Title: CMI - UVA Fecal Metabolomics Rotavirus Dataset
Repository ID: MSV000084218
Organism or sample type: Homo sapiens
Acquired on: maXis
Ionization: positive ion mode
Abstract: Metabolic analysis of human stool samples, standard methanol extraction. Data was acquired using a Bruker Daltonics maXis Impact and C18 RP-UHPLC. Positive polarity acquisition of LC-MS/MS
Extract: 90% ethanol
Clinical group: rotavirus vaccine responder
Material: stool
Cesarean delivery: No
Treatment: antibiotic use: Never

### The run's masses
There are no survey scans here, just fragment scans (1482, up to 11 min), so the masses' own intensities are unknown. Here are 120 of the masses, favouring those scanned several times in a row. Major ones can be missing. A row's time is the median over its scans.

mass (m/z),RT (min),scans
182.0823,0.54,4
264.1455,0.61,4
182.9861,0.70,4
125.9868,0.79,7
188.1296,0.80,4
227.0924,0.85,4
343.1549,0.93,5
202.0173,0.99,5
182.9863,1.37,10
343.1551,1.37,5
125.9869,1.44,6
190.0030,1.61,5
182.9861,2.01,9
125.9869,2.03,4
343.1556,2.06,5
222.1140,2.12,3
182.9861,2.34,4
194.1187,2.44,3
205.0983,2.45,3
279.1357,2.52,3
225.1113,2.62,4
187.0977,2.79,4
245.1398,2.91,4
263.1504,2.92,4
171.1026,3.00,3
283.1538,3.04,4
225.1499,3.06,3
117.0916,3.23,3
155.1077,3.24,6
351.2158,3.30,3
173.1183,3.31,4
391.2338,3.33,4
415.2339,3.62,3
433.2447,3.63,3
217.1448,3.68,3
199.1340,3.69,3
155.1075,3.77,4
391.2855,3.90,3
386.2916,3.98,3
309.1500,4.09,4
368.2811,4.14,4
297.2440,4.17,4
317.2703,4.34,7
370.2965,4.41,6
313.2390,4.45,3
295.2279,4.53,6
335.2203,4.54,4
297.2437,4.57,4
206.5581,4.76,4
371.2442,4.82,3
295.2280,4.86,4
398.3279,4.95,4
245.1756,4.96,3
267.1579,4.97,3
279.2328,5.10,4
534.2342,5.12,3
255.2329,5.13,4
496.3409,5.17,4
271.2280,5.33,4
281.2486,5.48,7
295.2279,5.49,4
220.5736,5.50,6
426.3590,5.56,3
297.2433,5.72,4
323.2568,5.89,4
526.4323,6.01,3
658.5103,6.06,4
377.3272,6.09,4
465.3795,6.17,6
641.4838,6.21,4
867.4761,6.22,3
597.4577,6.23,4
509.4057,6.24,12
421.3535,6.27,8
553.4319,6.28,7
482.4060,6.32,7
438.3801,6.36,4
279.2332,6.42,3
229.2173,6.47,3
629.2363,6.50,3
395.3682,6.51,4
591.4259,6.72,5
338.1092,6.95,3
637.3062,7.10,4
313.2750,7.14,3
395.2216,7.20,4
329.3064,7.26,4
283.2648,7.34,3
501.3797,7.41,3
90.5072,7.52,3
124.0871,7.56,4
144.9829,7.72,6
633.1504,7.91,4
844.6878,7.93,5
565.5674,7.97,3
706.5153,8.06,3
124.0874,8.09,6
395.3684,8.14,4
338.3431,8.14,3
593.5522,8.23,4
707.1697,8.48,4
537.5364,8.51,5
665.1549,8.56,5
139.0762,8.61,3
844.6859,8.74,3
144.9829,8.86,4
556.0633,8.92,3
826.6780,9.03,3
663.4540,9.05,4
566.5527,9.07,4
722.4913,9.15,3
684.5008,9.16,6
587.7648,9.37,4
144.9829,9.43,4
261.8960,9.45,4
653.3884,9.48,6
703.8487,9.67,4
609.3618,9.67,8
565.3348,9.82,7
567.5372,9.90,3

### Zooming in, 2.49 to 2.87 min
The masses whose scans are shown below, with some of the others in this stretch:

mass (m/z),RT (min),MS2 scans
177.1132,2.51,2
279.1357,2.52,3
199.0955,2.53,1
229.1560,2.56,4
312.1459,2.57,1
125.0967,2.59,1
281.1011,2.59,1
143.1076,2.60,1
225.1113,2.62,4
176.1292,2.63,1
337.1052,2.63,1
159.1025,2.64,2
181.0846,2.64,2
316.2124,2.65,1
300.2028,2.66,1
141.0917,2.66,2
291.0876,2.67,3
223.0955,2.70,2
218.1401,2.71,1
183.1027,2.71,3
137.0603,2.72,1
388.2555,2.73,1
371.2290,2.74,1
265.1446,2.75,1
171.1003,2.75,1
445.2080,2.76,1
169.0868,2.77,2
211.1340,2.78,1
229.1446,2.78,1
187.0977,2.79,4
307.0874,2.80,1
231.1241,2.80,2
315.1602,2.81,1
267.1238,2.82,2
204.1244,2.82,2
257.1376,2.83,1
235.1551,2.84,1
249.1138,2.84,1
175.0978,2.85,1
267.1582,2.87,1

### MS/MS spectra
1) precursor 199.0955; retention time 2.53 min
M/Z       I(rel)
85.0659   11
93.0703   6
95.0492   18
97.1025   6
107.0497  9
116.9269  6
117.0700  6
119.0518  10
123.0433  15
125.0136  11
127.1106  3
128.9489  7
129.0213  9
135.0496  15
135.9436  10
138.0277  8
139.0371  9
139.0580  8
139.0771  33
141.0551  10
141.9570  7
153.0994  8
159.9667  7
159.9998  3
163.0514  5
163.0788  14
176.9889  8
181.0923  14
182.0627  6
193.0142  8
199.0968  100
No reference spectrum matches. No formula scored well. Small ions: 97.1025 C7H13+, 93.0703 C7H9+, 85.0659 C5H9O+.

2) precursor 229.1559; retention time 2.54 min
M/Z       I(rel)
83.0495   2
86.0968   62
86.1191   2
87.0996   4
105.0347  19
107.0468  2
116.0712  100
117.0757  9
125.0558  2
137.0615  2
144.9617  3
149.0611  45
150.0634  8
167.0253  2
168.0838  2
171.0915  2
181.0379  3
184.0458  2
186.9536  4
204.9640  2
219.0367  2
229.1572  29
C11H21N2O3+; most likely C11H20N2O3 as [M+H]+. No structure assigned. (p = 0.88).
Peak assignments: m/z 86.0968 C5H12N+; m/z 105.0347 C7H5O+; m/z 116.0712 C5H10NO2+; m/z 229.1572 precursor
Structure candidates for C11H20N2O3 [M+H]+, most likely first: H-Ile-Pro-OH, CCC(C)C(N)C(=O)N1CCCC1C(=O)O, p=10%; Leucylproline, CC(C)CC(N)C(=O)N1CCCC1C(=O)O, p=6%; something else, p=84%

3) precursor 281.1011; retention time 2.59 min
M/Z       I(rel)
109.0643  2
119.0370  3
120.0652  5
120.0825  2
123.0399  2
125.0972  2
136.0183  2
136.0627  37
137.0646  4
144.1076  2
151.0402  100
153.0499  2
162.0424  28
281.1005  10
C10H13N6O4+; most likely C10H12N6O4 as [M+H]+. No structure assigned. This scan alone may not settle the call. (p = 0.86).
Peak assignments: m/z 120.0652 C4H10NO3+; m/z 136.0627 C5H6N5+; m/z 162.0424 C6H4N5O+; m/z 281.1005 precursor
Structure candidates for C10H12N6O4 [M+H]+, most likely first: 3-hydroxy-2-(7H-purin-6-ylcarbamoylamino)butanoic acid, CC(O)C(NC(=O)Nc1ncnc2nc[nH]c12)C(=O)O, p=26%; CC(O)C(NC(=O)Nc1ncnc2[nH]ncc12)C(=O)O, p=3%; 5-(6-aminopurin-9-yl)-3,4-dihydroxyoxolane-2-carboxamide, NC(=O)C1OC(n2cnc3c(N)ncnc32)C(O)C1O, p=3%; something else, p=68%

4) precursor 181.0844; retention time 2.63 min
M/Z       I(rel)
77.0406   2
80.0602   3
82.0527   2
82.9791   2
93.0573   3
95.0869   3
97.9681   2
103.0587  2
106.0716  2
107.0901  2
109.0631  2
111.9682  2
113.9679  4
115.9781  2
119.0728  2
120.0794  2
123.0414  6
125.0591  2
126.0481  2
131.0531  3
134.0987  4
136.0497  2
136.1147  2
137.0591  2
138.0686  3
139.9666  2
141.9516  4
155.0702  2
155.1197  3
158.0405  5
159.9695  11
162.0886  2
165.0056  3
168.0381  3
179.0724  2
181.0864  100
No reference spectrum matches. No formula scored well. Small ions: 95.0869 C7H11+.

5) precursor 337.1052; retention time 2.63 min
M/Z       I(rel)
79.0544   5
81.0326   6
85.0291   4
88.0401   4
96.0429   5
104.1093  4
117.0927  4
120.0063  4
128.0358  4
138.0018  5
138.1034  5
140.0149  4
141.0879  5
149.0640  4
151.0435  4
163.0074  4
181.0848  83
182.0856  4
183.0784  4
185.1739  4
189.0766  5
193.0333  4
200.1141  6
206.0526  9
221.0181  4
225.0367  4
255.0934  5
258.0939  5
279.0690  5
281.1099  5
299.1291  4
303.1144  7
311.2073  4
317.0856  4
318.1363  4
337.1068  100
Ion formula C18H18NaO5+; adduct and structure open. This ion alone may not settle the call.

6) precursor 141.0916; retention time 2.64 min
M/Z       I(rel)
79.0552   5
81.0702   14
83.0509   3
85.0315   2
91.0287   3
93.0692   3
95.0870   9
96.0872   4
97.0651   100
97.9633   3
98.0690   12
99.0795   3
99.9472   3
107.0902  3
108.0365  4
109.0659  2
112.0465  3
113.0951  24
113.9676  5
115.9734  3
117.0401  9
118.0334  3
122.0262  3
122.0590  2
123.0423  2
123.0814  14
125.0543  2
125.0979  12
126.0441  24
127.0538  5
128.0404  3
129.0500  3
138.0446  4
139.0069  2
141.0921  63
Ion formula C8H13O2+; adduct and structure open. This scan alone may not settle the call. (p = 0.97).
Peak assignments: m/z 79.0552 C6H7+ loss of C2H6O2; m/z 81.0702 C6H9+ loss of C2H4O2; m/z 95.0870 C7H11+ loss of CH2O2; m/z 97.0651 C6H9O+ loss of C2H4O; m/z 123.0814 C8H11O+ loss of H2O; m/z 141.0921 precursor

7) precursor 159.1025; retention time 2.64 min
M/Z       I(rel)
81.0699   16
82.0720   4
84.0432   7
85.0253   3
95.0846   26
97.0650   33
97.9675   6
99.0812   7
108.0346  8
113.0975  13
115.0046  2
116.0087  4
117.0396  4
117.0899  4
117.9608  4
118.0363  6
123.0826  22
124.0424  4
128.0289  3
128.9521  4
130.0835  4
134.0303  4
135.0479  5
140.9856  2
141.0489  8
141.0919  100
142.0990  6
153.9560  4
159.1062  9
C8H15O3+; most likely C8H14O3 as [M+H]+. No structure assigned. (p = 0.94).
Peak assignments: m/z 81.0699 C6H9+ loss of C2H6O3; m/z 95.0846 C7H11+ loss of CH2O2 + H2O; m/z 97.0650 C6H9O+ loss of C2H6O2; m/z 99.0812 C6H11O+ loss of C2H4O2; m/z 113.0975 C7H13O+ loss of CH2O2; m/z 141.0919 C8H13O2+ loss of H2O
Structure candidates for C8H14O3 [M+H]+, most likely first: 7-keto-n-caprylic acid, CC(=O)CCCCCC(=O)O, p=10%; something else, p=90%

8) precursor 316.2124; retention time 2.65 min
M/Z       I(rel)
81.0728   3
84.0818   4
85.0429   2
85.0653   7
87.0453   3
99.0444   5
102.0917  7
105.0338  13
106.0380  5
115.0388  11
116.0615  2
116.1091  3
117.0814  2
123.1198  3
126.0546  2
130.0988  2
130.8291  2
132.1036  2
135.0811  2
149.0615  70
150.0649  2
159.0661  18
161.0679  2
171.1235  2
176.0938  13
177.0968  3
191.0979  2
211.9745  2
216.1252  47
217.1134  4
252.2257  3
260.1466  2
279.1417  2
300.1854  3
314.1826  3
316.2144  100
[M+H]+ of C16H29NO5; a weak lead is COC(=O)CCC(=O)OCCN1C(C)(C)CC(O)CC1(C)C or something close to it. (p = 0.52).
Peak assignments: m/z 84.0818 C5H10N+; m/z 85.0653 C5H9O+; m/z 87.0453 C4H7O2+; m/z 99.0444 C5H7O2+; m/z 102.0917 C5H12NO+; m/z 105.0338 C7H5O+; m/z 115.0388 C5H7O3+; m/z 149.0615 C9H9O2+; m/z 159.0661 C7H11O4+; m/z 176.0938 C7H14NO4+; m/z 216.1252 C10H18NO4+; m/z 316.2144 precursor
Structure candidates for C16H29NO5 [M+H]+, most likely first: COC(=O)CCC(=O)OCCN1C(C)(C)CC(O)CC1(C)C, p=41%; C=C(CC(=O)OC)OOCCN1C(C)(C)CC(O)CC1(C)C, p=7%; COC(=O)CCC(=O)OCCN1C(C)(C)CCC(O)C1(C)C, p=5%; something else, p=47%

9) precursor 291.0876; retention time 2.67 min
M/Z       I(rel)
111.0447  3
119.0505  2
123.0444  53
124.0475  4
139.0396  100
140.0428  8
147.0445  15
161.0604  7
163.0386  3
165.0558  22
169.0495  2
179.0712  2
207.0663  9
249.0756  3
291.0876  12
Neutral formula C15H14O6 ([M+H]+); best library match epicatechin, SMILES Oc1cc(O)c2c(c1)OC(c1ccc(O)c(O)c1)C(O)C2. The isomer 3`,4,4`,5,7-Pentahydroxyflavan (Oc1cc(O)c2c(c1)OC(c1ccc(O)c(O)c1)CC2O) fits about as well. Belongs to Phenylpropanoids and polyketides > Flavonoids.
Peak assignments: m/z 119.0505 C8H7O+; m/z 123.0444 C7H7O2+; m/z 139.0396 C7H7O3+; m/z 147.0445 C9H7O2+; m/z 161.0604 C10H9O2+; m/z 163.0386 C9H7O3+; m/z 165.0558 C9H9O3+; m/z 169.0495 C8H9O4+; m/z 179.0712 C10H11O3+; m/z 207.0663 C11H11O4+ loss of C4H4O2; m/z 249.0756 C13H13O5+ loss of C2H2O; m/z 291.0876 precursor

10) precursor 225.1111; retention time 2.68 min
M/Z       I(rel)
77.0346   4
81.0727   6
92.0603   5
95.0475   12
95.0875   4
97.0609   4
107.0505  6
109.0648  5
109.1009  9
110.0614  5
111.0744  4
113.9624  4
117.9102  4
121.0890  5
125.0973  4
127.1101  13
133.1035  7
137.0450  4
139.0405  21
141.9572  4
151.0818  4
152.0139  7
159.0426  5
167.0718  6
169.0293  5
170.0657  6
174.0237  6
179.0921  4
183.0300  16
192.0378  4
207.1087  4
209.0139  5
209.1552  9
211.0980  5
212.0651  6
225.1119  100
Ion formula probably C10H18NaO4+. This ion alone may not settle the call.

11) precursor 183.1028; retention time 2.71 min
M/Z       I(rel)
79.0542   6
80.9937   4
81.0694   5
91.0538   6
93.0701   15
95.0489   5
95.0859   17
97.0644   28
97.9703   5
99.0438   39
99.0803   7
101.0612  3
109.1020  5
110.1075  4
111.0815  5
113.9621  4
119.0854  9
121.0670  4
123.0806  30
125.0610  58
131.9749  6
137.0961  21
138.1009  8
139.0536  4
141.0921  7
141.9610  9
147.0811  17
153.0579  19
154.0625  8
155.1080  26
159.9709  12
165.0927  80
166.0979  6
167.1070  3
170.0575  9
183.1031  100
Ion formula C10H15O3+; adduct and structure open. (p = 1.00).
Peak assignments: m/z 79.0542 C6H7+; m/z 81.0694 C6H9+; m/z 91.0538 C7H7+ loss of C3H8O3; m/z 93.0701 C7H9+ loss of C3H6O3; m/z 95.0489 C6H7O+ loss of C4H8O2; m/z 95.0859 C7H11+ loss of C3H4O3; m/z 97.0644 C6H9O+ loss of C4H6O2; m/z 99.0438 C5H7O2+ loss of C5H8O; m/z 99.0803 C6H11O+ loss of C4H4O2; m/z 101.0612 C5H9O2+ loss of C5H6O; m/z 109.1020 C8H13+ loss of C2H2O3; m/z 111.0815 C7H11O+ loss of C3H4O2; m/z 119.0854 C9H11+ loss of CH2O2 + H2O; m/z 123.0806 C8H11O+ loss of C2H4O2; m/z 125.0610 C7H9O2+ loss of C3H6O; m/z 137.0961 C9H13O+ loss of CH2O2; m/z 141.0921 C8H13O2+ loss of C2H2O; m/z 147.0811 C10H11O+ loss of 2 H2O; m/z 155.1080 C9H15O2+ loss of CO; m/z 165.0927 C10H13O2+ loss of H2O; m/z 183.1031 precursor

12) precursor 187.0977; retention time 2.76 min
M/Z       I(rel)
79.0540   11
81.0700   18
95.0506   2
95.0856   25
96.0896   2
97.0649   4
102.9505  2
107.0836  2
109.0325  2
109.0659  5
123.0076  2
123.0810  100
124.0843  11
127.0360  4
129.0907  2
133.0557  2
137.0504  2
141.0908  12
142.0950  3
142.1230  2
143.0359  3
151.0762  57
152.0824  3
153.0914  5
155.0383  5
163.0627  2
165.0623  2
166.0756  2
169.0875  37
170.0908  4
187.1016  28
Ion formula C9H15O4+; adduct and structure open. (p = 1.00).
Peak assignments: m/z 79.0540 C6H7+; m/z 81.0700 C6H9+; m/z 95.0856 C7H11+ loss of C2H4O4; m/z 109.0659 C7H9O+ loss of C2H6O3; m/z 123.0810 C8H11O+ loss of CH2O2 + H2O; m/z 141.0908 C8H13O2+ loss of CH2O2; m/z 151.0762 C9H11O2+ loss of 2 H2O; m/z 169.0875 C9H13O3+ loss of H2O

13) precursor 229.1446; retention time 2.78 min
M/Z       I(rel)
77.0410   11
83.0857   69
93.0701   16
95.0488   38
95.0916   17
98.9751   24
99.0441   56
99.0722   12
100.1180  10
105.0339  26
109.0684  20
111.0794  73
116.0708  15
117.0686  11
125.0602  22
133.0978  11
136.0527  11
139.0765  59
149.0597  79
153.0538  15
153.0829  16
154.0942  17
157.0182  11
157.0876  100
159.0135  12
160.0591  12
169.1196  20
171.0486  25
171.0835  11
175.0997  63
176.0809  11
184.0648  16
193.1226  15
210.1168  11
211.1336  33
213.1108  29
Ion formula C12H21O4+; adduct and structure open.

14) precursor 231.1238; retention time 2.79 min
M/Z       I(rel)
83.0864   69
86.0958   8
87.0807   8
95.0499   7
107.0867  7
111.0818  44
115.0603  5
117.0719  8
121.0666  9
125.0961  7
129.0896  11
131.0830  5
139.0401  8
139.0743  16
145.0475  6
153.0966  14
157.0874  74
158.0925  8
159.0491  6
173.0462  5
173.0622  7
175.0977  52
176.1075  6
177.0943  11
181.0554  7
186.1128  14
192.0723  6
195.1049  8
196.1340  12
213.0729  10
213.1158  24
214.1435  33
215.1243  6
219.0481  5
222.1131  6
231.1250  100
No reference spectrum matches. No formula scored well. Small ions: 111.0818 C7H11O+, 107.0867 C8H11+, 86.0958 C5H12N+, 83.0864 C6H11+.

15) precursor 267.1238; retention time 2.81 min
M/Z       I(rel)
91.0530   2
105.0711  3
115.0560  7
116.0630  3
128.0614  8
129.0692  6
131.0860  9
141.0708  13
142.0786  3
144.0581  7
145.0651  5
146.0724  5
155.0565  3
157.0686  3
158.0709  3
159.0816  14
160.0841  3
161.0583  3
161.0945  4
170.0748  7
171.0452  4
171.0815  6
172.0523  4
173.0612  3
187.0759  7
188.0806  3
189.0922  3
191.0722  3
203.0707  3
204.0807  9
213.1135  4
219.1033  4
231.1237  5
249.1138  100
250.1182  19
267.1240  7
C14H19O5+; most likely C14H18O5 as [M+H]+. No structure assigned. (p = 0.91).
Peak assignments: m/z 129.0692 C10H9+; m/z 131.0860 C10H11+; m/z 141.0708 C11H9+; m/z 145.0651 C10H9O+; m/z 159.0816 C11H11O+; m/z 171.0815 C12H11O+; m/z 187.0759 C12H11O2+; m/z 213.1135 C11H17O4+ loss of C3H2O; m/z 219.1033 C13H15O3+ loss of CH4O2; m/z 249.1138 C14H17O4+ loss of H2O; m/z 267.1240 precursor

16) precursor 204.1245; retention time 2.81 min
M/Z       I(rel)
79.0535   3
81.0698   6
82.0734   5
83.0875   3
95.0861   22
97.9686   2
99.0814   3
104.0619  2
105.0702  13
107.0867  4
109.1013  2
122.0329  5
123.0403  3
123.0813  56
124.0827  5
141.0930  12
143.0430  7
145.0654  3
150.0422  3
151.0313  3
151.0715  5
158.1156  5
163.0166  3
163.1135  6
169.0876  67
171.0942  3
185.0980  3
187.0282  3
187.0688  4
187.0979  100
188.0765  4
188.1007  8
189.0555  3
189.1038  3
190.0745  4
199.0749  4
C9H18NO4+; most likely C9H14O4 as [M+NH4]+. No structure assigned. (p = 0.93).
Peak assignments: m/z 81.0698 C6H9+; m/z 95.0861 C7H11+; m/z 105.0702 C8H9+; m/z 107.0867 C8H11+; m/z 123.0813 C8H11O+; m/z 169.0876 C9H13O3+ loss of H2O + NH3; m/z 187.0979 C9H15O4+ loss of NH3
Structure candidates for C9H14O4 [M+NH4]+, most likely first: 5-(2-Methylpropyl)tetrahydro-2-oxo-3-furancarboxylic acid, CC(C)CC1CC(C(=O)O)C(=O)O1, p=12%; 5-Butyltetrahydro-2-oxo-3-furancarboxylic acid, CCCCC1CC(C(=O)O)C(=O)O1, p=5%; 3-(Carboxymethyl)-2,2-dimethylcyclobutanecarboxylic acid, CC1(C)C(CC(=O)O)CC1C(=O)O, p=3%; 4-butyl-5-oxooxolane-2-carboxylic acid, CCCCC1CC(C(=O)O)OC1=O, p=3%; something else, p=77%

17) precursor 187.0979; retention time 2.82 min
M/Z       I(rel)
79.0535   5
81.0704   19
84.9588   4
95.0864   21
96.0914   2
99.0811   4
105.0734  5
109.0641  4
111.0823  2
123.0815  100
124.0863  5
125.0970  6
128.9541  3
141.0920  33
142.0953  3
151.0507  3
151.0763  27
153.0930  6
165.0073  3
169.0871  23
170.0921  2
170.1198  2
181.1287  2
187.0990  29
Elutes with scan 16, and together they fit one molecule, C9H14O4, as [M+NH4]+ there and [M+H]+ here. The ion is then C9H15O4+.
Peak assignments: m/z 79.0535 C6H7+; m/z 81.0704 C6H9+; m/z 95.0864 C7H11+ loss of C2H4O4; m/z 123.0815 C8H11O+ loss of CH2O2 + H2O; m/z 125.0970 C8H13O+ loss of CH2O3; m/z 141.0920 C8H13O2+ loss of CH2O2; m/z 151.0763 C9H11O2+ loss of 2 H2O; m/z 169.0871 C9H13O3+ loss of H2O; m/z 187.0990 precursor

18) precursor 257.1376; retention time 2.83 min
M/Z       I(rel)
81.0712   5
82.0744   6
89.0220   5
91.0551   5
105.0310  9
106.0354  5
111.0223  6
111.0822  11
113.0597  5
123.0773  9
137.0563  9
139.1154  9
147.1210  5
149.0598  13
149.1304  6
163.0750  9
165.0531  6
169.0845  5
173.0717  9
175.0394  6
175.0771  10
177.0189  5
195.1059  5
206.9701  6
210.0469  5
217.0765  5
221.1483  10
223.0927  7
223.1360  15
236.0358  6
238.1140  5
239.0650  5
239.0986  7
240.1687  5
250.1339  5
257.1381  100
Ion formula probably C13H21O5+. This scan alone may not settle the call.

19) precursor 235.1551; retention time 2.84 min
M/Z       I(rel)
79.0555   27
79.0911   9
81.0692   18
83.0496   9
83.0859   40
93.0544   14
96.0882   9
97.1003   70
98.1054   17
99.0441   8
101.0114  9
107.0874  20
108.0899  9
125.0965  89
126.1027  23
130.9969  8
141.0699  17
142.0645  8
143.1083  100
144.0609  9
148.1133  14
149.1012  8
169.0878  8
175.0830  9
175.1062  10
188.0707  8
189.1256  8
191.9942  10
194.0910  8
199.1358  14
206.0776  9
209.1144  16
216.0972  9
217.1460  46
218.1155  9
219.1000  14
Ion formula probably C11H23O5+. (p = 0.80).
Peak assignments: m/z 79.0555 C6H7+; m/z 81.0692 C6H9+; m/z 83.0496 C5H7O+; m/z 83.0859 C6H11+; m/z 93.0544 C3H9O3+; m/z 97.1003 C7H13+; m/z 99.0441 C5H7O2+; m/z 125.0965 C8H13O+; m/z 143.1083 C8H15O2+ loss of C3H8O3; m/z 169.0878 C9H13O3+; m/z 217.1460 C11H21O4+ loss of H2O

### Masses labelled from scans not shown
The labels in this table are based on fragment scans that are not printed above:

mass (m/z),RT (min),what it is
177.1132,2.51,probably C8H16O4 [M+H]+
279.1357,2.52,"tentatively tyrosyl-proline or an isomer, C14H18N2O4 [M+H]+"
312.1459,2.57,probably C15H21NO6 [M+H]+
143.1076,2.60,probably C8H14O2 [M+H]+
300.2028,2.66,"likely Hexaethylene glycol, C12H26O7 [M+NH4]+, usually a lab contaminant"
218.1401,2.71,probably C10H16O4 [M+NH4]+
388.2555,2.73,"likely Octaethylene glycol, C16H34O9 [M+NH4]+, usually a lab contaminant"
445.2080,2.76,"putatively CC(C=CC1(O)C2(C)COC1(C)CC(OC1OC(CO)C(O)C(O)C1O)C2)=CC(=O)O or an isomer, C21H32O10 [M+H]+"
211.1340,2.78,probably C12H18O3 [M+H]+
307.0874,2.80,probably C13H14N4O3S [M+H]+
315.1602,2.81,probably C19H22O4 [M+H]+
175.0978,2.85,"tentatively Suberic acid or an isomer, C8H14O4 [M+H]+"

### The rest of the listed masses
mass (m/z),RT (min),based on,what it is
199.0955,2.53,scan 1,unassigned
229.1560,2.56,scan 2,probably C11H20N2O3 [M+H]+
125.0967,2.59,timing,probably [M+H-H2O]+ of the molecule that gives 143.1076 (C8H14O2)
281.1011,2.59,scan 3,probably C10H12N6O4 [M+H]+
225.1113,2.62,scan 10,tentatively C10H18NaO4+
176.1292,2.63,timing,probably [M+NH4]+ of the molecule that gives 159.1025 (C8H14O3)
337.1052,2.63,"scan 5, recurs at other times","probably C18H18NaO5+ (perhaps background, or a peak's tail)"
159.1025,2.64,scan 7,probably C8H14O3 [M+H]+
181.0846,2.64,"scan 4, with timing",probably [M+Na]+ of the molecule that gives 159.1025 (C8H14O3)
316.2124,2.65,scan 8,"tentatively COC(=O)CCC(=O)OCCN1C(C)(C)CC(O)CC1(C)C or an isomer, C16H29NO5 [M+H]+, usually a lab contaminant"
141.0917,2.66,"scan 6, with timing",probably [M+H-H2O]+ of the molecule that gives 159.1025 (C8H14O3)
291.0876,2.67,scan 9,"putatively epicatechin or an isomer, C15H14O6 [M+H]+"
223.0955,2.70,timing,probably [M+Na]+ of the molecule that gives 218.1401 (C10H16O4)
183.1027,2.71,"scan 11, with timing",probably [M+H-H2O]+ of the molecule that gives 218.1401 (C10H16O4)
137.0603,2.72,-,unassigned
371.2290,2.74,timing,"probably [M+H]+ of the molecule that gives 388.2555 (likely Octaethylene glycol), usually a lab contaminant"
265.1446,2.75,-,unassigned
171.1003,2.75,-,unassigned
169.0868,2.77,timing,probably [M+H-H2O]+ of the molecule that gives 204.1244 (C9H14O4)
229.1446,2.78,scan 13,probably C12H21O4+
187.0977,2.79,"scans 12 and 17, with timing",probably [M+H]+ of the molecule that gives 204.1244 (C9H14O4)
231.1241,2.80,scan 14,unassigned
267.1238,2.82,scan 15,probably C14H18O5 [M+H]+
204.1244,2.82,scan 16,probably C9H14O4 [M+NH4]+
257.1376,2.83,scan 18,tentatively C13H21O5+
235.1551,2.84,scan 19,tentatively C11H23O5+
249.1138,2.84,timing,probably [M+H-H2O]+ of the molecule that gives 267.1238 (C14H18O5)
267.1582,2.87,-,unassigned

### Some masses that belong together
- At 2.60 min, 2 masses probably come from one molecule, C8H14O2: 143.1076 [M+H]+ and 125.0967 [M+H-H2O]+.
- At 2.64 min, 4 masses probably come from one molecule, C8H14O3: 159.1025 [M+H]+, 181.0846 [M+Na]+, 176.1292 [M+NH4]+ and 141.0917 [M+H-H2O]+.
- At 2.71 min, 3 masses probably come from one molecule, C10H16O4: 218.1401 [M+NH4]+, 223.0955 [M+Na]+ and 183.1027 [M+H-H2O]+.
- At 2.73 min, 2 masses probably come from one molecule, likely Octaethylene glycol (C16H34O9), usually a lab contaminant: 388.2555 [M+NH4]+ and 371.2290 [M+H]+.
- At 2.82 min, 2 masses probably come from one molecule, C14H18O5: 267.1238 [M+H]+ and 249.1138 [M+H-H2O]+.
- At 2.82 min, 3 masses probably come from one molecule, C9H14O4: 204.1244 [M+NH4]+, 187.0977 [M+H]+ and 169.0868 [M+H-H2O]+.